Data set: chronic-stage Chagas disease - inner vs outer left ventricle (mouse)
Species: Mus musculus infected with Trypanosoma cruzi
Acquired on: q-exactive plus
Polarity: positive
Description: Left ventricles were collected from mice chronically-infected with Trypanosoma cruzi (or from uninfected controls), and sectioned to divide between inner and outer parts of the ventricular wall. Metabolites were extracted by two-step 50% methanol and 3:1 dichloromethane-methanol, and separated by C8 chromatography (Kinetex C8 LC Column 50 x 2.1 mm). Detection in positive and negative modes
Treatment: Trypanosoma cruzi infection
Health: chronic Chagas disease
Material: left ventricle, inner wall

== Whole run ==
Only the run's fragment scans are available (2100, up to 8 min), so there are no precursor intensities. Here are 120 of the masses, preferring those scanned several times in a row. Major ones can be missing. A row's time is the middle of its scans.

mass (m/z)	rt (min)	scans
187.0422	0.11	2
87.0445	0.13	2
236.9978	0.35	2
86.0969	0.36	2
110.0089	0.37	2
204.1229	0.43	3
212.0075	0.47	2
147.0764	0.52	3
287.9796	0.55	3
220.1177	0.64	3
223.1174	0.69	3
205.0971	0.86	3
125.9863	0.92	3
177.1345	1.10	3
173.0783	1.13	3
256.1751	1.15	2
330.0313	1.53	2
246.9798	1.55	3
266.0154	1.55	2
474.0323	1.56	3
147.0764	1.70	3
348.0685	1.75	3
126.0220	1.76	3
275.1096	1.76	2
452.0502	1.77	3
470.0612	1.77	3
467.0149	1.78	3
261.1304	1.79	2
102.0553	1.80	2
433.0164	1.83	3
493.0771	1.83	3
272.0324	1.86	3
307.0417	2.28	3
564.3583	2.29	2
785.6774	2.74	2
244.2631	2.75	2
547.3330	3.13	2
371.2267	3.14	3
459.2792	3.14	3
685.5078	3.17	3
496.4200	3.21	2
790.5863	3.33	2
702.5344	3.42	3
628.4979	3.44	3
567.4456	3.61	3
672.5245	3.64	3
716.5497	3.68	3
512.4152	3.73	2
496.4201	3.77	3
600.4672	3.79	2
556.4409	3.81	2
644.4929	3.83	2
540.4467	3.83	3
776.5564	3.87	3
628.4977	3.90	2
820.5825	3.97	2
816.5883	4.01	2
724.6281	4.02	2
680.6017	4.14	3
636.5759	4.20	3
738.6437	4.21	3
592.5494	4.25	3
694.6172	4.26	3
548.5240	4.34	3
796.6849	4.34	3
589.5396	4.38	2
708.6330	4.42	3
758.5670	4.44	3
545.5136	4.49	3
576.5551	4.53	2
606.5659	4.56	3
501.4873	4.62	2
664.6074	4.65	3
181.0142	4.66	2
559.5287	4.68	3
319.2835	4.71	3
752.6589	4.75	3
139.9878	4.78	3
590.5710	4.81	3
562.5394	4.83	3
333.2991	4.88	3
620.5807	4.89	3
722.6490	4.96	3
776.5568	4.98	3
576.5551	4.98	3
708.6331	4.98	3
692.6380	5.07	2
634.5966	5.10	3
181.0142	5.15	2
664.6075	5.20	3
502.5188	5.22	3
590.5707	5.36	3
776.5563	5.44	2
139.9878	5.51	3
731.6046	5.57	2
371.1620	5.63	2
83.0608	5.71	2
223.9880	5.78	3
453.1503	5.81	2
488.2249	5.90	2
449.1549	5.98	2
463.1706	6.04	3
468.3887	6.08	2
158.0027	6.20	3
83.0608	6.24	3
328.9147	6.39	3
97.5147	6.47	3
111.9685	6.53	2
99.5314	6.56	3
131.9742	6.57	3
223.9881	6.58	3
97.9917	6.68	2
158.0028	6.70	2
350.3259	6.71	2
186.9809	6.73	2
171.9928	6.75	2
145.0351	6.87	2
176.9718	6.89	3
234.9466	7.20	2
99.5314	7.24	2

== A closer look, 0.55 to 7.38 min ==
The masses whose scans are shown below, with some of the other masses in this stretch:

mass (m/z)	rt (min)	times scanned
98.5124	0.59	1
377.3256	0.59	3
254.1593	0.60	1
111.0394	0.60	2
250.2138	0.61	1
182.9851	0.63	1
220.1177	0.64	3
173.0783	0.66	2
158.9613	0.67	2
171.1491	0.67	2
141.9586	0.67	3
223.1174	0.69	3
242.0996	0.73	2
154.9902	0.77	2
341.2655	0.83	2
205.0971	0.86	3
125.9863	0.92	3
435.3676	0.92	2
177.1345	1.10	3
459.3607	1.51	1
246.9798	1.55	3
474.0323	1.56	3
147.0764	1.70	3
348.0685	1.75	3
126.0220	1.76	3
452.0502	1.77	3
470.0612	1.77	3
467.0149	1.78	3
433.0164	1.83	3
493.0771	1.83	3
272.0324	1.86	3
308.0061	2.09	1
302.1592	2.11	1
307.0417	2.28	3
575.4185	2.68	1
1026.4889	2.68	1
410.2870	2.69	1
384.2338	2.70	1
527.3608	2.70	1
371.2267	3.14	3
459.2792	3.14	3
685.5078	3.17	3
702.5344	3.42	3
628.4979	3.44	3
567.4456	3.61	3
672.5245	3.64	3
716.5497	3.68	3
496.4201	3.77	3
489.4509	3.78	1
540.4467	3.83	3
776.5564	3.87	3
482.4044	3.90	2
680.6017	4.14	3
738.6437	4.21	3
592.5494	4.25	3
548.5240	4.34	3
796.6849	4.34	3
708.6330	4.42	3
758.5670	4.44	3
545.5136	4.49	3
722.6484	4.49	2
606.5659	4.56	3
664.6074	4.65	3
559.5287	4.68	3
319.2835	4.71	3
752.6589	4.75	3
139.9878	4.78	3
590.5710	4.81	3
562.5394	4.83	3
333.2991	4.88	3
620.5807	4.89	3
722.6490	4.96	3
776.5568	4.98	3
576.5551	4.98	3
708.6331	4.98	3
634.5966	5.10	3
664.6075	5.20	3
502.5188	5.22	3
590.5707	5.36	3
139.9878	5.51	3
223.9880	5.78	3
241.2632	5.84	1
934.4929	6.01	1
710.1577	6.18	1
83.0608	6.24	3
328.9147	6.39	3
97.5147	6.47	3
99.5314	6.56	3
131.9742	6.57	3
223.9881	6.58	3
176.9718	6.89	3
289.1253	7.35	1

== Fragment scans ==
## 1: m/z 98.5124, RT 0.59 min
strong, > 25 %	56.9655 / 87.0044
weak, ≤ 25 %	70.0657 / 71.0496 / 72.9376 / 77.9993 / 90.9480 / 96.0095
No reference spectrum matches. Formula: undetermined.

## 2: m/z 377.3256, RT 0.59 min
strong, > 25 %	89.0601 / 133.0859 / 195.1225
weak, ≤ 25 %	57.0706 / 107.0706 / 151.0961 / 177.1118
[M+H]+ of C21H44O5; a weak lead is 2-[2-[2-(2-tridecoxyethoxy)ethoxy]ethoxy]ethanol, CCCCCCCCCCCCCOCCOCCOCCOCCO or something close to it. (p = 0.52).
Fragment ions:
- 57.0706 = C4H9+
- 107.0706 = C4H11O3+
- 151.0961 = C6H15O4+
- 195.1225 = C8H19O5+
Candidates for C21H44O5 [M+H]+, with the chance of each:
- 2-[2-[2-(2-tridecoxyethoxy)ethoxy]ethoxy]ethanol, CCCCCCCCCCCCCOCCOCCOCCOCCO, p=0.34
- not listed, p=0.66

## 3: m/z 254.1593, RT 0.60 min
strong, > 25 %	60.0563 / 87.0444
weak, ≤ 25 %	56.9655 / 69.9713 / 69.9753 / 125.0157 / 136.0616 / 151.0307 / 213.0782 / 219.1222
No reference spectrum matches. Formula: undetermined.

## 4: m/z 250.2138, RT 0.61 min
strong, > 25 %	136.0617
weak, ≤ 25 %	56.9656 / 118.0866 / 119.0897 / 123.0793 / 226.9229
Composition C14H29NNaO+; not identified further. This ion alone may not settle the call. Much of the strong signal is not assigned to this ion.

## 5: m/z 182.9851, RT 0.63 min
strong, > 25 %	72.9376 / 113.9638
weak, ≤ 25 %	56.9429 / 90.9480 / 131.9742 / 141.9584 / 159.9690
Likely inorganic or metal-containing ion. (p = 0.80)

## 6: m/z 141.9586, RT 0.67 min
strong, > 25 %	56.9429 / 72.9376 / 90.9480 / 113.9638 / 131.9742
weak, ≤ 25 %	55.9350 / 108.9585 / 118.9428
Likely inorganic or metal-containing ion. (p = 0.80)

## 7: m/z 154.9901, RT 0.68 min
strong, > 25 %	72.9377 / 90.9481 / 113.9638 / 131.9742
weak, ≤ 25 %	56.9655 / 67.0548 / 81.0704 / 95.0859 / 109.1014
Likely inorganic or metal-containing ion. (p = 0.80)

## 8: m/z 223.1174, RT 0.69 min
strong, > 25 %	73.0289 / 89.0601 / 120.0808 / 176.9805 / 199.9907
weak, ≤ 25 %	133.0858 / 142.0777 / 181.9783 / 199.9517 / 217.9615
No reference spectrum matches. Formula: undetermined. Small ions: 120.0808 C8H10N+, 89.0601 C4H9O2+, 73.0289 C3H5O2+. Possible markers: 120.0808 (phenylalanine immonium), 89.0601 (polyethylene glycol unit).

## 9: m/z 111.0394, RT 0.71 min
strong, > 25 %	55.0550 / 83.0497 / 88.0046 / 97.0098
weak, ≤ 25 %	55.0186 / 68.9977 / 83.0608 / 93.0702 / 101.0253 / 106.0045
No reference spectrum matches. Formula: undetermined.

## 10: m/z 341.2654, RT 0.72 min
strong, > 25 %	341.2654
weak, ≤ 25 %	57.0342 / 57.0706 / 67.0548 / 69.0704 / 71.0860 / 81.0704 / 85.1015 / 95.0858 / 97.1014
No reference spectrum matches. Tentative formulas, best first: C18H38NaO4+, score 0.10. Small ions: 97.1014 C7H13+, 95.0858 C7H11+, 85.1015 C6H13+, 81.0704 C6H9+, 71.0860 C5H11+, 69.0704 C5H9+, 67.0548 C5H7+, 57.0706 C4H9+, 57.0342 C3H5O+.

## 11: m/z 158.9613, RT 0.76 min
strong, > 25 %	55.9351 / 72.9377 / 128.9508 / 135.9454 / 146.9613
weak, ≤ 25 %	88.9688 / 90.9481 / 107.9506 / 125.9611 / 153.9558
Likely salt cluster ion. (p = 0.80)

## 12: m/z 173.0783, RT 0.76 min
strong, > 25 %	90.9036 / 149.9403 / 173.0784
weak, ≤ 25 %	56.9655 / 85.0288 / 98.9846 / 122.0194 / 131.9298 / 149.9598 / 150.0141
Likely inorganic or metal-containing ion. A better scan would help confirm this. (p = 0.78)

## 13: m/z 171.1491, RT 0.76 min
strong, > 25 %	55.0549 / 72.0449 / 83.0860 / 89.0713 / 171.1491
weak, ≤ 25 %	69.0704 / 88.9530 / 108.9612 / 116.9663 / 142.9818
Likely formula C9H18N2O ([M+H]+, ion C9H19N2O+). (p = 0.88).
Fragment ions:
- 55.0549 = C4H7+
- 69.0704 = C5H9+
- 72.0449 = C3H6NO+
- 83.0860 = C6H11+
- 89.0713 = C3H9N2O+
- 171.1491 = C9H19N2O+ precursor
Candidates for C9H18N2O [M+H]+, with the chance of each:
- 3-Cyclohexyl-1,1-dimethylurea, CN(C)C(=O)NC1CCCCC1, p=0.48
- not listed, p=0.52

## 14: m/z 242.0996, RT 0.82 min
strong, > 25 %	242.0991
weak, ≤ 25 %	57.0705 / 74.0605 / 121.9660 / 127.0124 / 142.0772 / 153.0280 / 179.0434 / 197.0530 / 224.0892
Composition C9H17NNaO5+; not identified further. A better scan would help confirm this.

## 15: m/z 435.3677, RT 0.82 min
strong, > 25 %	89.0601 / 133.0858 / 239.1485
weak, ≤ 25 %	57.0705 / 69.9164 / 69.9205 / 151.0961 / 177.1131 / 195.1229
[M+H]+ of C24H50O6; a weak lead is CCCCCCCCCCCCCCOCCOCCOCCOCCOCCO or something close to it. (p = 0.52). Class: Organooxygen compounds.
Fragment ions:
- 151.0961 = C6H15O4+
- 239.1485 = C10H23O6+
Candidates for C24H50O6 [M+H]+, with the chance of each:
- CCCCCCCCCCCCCCOCCOCCOCCOCCOCCO, p=0.33
- CCCCCCCCCCCCC(C)OCCOCCOCCOCCOCCO (in silico), p=0.03
- not listed, p=0.64

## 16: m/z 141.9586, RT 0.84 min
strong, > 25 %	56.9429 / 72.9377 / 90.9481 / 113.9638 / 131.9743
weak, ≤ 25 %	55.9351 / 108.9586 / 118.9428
Likely inorganic or metal-containing ion. (p = 0.80)

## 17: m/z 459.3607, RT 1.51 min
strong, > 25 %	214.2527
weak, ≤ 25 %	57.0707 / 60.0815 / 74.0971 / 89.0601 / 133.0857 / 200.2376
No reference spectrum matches. Formula: undetermined. Small ions: 89.0601 C4H9O2+, 74.0971 C4H12N+, 60.0815 C3H10N+. Possible markers: 89.0601 (polyethylene glycol unit).

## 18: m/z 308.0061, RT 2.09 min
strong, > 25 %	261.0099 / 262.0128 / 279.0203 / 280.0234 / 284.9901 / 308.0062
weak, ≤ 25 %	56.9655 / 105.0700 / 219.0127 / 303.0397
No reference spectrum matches. Formula: undetermined. Small ions: 105.0700 C8H9+.

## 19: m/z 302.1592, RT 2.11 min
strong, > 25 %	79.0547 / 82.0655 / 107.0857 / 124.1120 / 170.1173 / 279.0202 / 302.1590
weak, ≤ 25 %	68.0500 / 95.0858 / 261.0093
Ion formula probably C14H24NO6+. The call may need more than this one scan. (p = 0.61).
Fragment ions:
- 79.0547 = C6H7+
- 95.0858 = C7H11+
- 107.0857 = C8H11+
- 170.1173 = C9H16NO2+
- 302.1590 = C14H24NO6+ precursor

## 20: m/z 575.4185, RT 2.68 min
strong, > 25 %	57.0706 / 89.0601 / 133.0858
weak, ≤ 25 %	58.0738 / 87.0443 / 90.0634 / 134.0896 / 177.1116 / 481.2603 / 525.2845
Ion formula probably C27H60NO11+. The selected precursor is its M+1 isotope peak. (p = 0.69)

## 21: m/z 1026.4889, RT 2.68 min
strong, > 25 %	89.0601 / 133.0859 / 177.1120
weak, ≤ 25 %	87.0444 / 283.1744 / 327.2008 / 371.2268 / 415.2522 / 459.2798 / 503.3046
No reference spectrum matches. Formula: undetermined. Small ions: 89.0601 C4H9O2+, 87.0444 C4H7O2+. Possible markers: 89.0601 (polyethylene glycol unit).

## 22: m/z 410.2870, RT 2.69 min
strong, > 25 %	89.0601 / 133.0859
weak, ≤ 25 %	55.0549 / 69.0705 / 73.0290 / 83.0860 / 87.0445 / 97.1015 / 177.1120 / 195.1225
A weak lead: CAR 14:0;O, C21H41NO5, [M+Na]+. This ion alone may not settle the call. (p = 0.62).
Fragment ions:
- 55.0549 = C4H7+
- 69.0705 = C5H9+
- 73.0290 = C3H5O2+
- 83.0860 = C6H11+
- 87.0445 = C4H7O2+
- 97.1015 = C7H13+
- 195.1225 = C8H19O5+

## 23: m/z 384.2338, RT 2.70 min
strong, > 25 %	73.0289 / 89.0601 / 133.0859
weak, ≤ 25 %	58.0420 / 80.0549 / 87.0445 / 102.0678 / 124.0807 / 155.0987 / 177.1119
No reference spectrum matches. Formula: undetermined. Small ions: 89.0601 C4H9O2+, 87.0445 C4H7O2+, 73.0289 C3H5O2+. Possible markers: 89.0601 (polyethylene glycol unit).

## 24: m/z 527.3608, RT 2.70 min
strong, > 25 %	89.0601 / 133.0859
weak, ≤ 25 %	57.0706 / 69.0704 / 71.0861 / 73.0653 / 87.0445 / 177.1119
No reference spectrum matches. Formula: undetermined. Small ions: 89.0601 C4H9O2+, 87.0445 C4H7O2+, 71.0861 C5H11+, 57.0706 C4H9+. Possible markers: 89.0601 (polyethylene glycol unit).

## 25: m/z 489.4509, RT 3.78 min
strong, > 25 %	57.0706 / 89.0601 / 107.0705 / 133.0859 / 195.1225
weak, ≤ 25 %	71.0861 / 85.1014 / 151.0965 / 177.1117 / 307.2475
Ion formula probably C29H61O5+. (p = 0.77).
Fragment ions:
- 57.0706 = C4H9+
- 71.0861 = C5H11+
- 85.1014 = C6H13+
- 107.0705 = C4H11O3+
- 151.0965 = C6H15O4+
- 195.1225 = C8H19O5+
- 307.2475 = C16H35O5+

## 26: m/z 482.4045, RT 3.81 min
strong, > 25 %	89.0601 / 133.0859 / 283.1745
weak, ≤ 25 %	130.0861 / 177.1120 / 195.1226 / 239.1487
Likely formula C25H52O7 ([M+NH4]+, ion C25H56NO7+). (p = 0.88).
Fragment ions:
- 195.1226 = C8H19O5+
- 283.1745 = C12H27O7+
Candidates for C25H52O7 [M+NH4]+, with the chance of each:
- CCCCCCCCCCCCCOCCOCCOCCOCCOCCOCCO, p=0.15
- CCCCCCCCCCCC(C)OCCOCCOCCOCCOCCOCCO (in silico), p=0.08
- not listed, p=0.77

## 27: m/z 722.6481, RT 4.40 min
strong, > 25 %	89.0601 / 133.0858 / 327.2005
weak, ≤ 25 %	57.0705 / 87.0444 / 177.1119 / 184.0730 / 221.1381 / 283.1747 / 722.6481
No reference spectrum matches. Formula: undetermined. Small ions: 89.0601 C4H9O2+, 57.0705 C4H9+. Possible markers: 89.0601 (polyethylene glycol unit).

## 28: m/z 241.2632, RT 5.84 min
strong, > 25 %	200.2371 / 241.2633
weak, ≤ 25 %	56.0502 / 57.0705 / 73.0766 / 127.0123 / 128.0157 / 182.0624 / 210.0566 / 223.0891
Composition C15H33N2+; not identified further. A better scan would help confirm this. (p = 0.94).
Fragment ions:
- 56.0502 = C3H6N+
- 57.0705 = C4H9+
- 73.0766 = C3H9N2+
- 200.2371 = C13H30N+
- 241.2633 = C15H33N2+ precursor

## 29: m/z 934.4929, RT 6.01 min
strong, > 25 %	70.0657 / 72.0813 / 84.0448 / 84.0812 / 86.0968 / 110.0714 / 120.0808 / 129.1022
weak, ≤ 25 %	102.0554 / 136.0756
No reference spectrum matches. Formula: undetermined. Small ions: 120.0808 C8H10N+, 110.0714 C5H8N3+, 102.0554 C4H8NO2+, 86.0968 C5H12N+, 84.0812 C5H10N+, 84.0448 C4H6NO+, 72.0813 C4H10N+, 70.0657 C4H8N+. Possible markers: 120.0808 (phenylalanine immonium), 110.0714 (histidine immonium), 86.0968 (leucine or isoleucine immonium).

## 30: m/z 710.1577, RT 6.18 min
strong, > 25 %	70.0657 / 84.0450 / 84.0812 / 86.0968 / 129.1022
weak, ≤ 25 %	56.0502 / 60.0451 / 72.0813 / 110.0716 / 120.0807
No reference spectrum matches. Formula: undetermined. Small ions: 120.0807 C8H10N+, 110.0716 C5H8N3+, 86.0968 C5H12N+, 84.0812 C5H10N+, 84.0450 C4H6NO+, 72.0813 C4H10N+, 70.0657 C4H8N+, 60.0451 C2H6NO+, 56.0502 C3H6N+. Possible markers: 120.0807 (phenylalanine immonium), 110.0716 (histidine immonium), 86.0968 (leucine or isoleucine immonium).

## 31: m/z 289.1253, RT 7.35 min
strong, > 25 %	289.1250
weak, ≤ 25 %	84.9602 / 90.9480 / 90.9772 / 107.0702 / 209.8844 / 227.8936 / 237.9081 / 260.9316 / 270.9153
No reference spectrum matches. Formula: undetermined. Small ions: 107.0702 C4H11O3+.

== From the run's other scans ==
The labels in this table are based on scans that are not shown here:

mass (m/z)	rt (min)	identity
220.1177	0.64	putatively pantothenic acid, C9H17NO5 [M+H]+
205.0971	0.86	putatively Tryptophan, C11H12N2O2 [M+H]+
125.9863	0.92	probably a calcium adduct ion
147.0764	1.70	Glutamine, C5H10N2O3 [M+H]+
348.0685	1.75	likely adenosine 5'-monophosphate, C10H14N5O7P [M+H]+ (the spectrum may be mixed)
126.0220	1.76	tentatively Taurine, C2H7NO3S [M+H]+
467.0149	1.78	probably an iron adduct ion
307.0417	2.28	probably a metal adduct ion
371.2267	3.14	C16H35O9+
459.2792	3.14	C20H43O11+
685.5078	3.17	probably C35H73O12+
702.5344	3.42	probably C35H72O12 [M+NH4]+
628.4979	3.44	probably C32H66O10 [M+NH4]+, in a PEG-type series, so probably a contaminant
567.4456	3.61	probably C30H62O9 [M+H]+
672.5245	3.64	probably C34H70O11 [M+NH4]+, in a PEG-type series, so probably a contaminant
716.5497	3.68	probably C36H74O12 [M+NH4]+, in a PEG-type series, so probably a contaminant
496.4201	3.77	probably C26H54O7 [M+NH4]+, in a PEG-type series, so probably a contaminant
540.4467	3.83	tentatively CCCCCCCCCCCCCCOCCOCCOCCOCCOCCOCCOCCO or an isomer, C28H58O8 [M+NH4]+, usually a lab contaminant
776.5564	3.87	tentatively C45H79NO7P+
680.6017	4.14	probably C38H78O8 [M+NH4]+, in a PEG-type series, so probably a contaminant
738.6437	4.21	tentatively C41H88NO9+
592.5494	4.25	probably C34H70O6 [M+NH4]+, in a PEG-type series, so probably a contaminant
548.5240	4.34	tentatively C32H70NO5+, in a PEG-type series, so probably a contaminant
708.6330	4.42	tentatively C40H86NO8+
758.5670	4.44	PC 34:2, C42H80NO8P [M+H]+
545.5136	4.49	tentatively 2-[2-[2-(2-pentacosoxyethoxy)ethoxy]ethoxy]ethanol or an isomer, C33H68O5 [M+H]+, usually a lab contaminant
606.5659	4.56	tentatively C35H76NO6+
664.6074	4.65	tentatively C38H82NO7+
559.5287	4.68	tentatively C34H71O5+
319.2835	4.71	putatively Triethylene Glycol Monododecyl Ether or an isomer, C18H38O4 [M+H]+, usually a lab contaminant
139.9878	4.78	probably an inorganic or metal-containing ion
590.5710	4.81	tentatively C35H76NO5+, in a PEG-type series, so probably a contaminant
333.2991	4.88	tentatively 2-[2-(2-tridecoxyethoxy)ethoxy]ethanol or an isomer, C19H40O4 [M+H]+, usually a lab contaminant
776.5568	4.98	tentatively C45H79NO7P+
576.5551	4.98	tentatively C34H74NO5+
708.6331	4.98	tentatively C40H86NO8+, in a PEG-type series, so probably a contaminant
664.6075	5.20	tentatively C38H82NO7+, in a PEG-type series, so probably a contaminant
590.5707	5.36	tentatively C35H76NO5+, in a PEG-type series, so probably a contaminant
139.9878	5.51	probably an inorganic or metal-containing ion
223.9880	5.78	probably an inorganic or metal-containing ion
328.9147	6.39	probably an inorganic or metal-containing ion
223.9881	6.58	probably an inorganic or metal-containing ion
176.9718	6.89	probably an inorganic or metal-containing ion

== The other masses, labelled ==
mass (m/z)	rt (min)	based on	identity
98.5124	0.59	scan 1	not assigned
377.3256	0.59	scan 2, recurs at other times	tentatively 2-[2-[2-(2-tridecoxyethoxy)ethoxy]ethoxy]ethanol or an isomer, C21H44O5 [M+H]+, usually a lab contaminant (perhaps background, or a peak's tail)
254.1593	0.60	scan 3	not assigned
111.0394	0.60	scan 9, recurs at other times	not assigned (perhaps background, or a peak's tail)
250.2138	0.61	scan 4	probably C14H29NNaO+ (the spectrum may be mixed)
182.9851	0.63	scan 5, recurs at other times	probably an inorganic or metal-containing ion (perhaps background, or a peak's tail)
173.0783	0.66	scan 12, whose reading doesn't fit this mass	not assigned
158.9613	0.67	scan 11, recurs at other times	probably a salt cluster ion (perhaps background, or a peak's tail)
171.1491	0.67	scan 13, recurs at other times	probably C9H18N2O [M+H]+ (perhaps background, or a peak's tail)
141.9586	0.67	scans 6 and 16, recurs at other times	probably an inorganic or metal-containing ion (perhaps background, or a peak's tail)
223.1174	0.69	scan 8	not assigned
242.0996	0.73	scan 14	probably C9H17NNaO5+
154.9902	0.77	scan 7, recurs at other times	probably an inorganic or metal-containing ion (perhaps background, or a peak's tail)
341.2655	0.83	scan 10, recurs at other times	not assigned (perhaps background, or a peak's tail)
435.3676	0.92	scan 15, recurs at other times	tentatively CCCCCCCCCCCCCCOCCOCCOCCOCCOCCO or an isomer, C24H50O6 [M+H]+, usually a lab contaminant (perhaps background, or a peak's tail)
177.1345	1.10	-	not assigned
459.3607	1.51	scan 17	not assigned
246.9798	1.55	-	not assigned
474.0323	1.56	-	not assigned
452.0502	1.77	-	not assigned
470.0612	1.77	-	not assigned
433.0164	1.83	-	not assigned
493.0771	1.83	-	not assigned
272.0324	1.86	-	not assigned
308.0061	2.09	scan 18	not assigned
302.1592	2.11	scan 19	tentatively C14H24NO6+
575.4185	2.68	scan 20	perhaps an isotope peak of C27H60NO11+
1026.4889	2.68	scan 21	not assigned
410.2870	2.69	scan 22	tentatively CAR 14:0;O, C21H41NO5 [M+Na]+
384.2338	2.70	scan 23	not assigned
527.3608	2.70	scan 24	not assigned
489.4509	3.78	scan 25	tentatively C29H61O5+
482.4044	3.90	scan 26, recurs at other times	probably C25H52O7 [M+NH4]+ (perhaps background, or a peak's tail)
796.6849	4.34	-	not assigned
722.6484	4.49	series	probably an ethoxylated polymer, in a series 44.026 Da apart in neutral mass
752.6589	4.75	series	probably an ethoxylated polymer, in a series 44.026 Da apart in neutral mass
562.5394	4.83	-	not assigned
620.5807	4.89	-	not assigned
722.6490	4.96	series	probably an ethoxylated polymer, in a series 44.026 Da apart in neutral mass
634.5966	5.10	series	probably an ethoxylated polymer, in a series 44.026 Da apart in neutral mass
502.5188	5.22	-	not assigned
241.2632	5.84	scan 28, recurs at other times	probably C15H33N2+ (perhaps background, or a peak's tail)
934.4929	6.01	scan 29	not assigned
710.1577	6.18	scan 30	not assigned
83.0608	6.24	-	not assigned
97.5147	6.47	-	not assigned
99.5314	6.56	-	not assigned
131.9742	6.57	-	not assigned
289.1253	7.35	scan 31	not assigned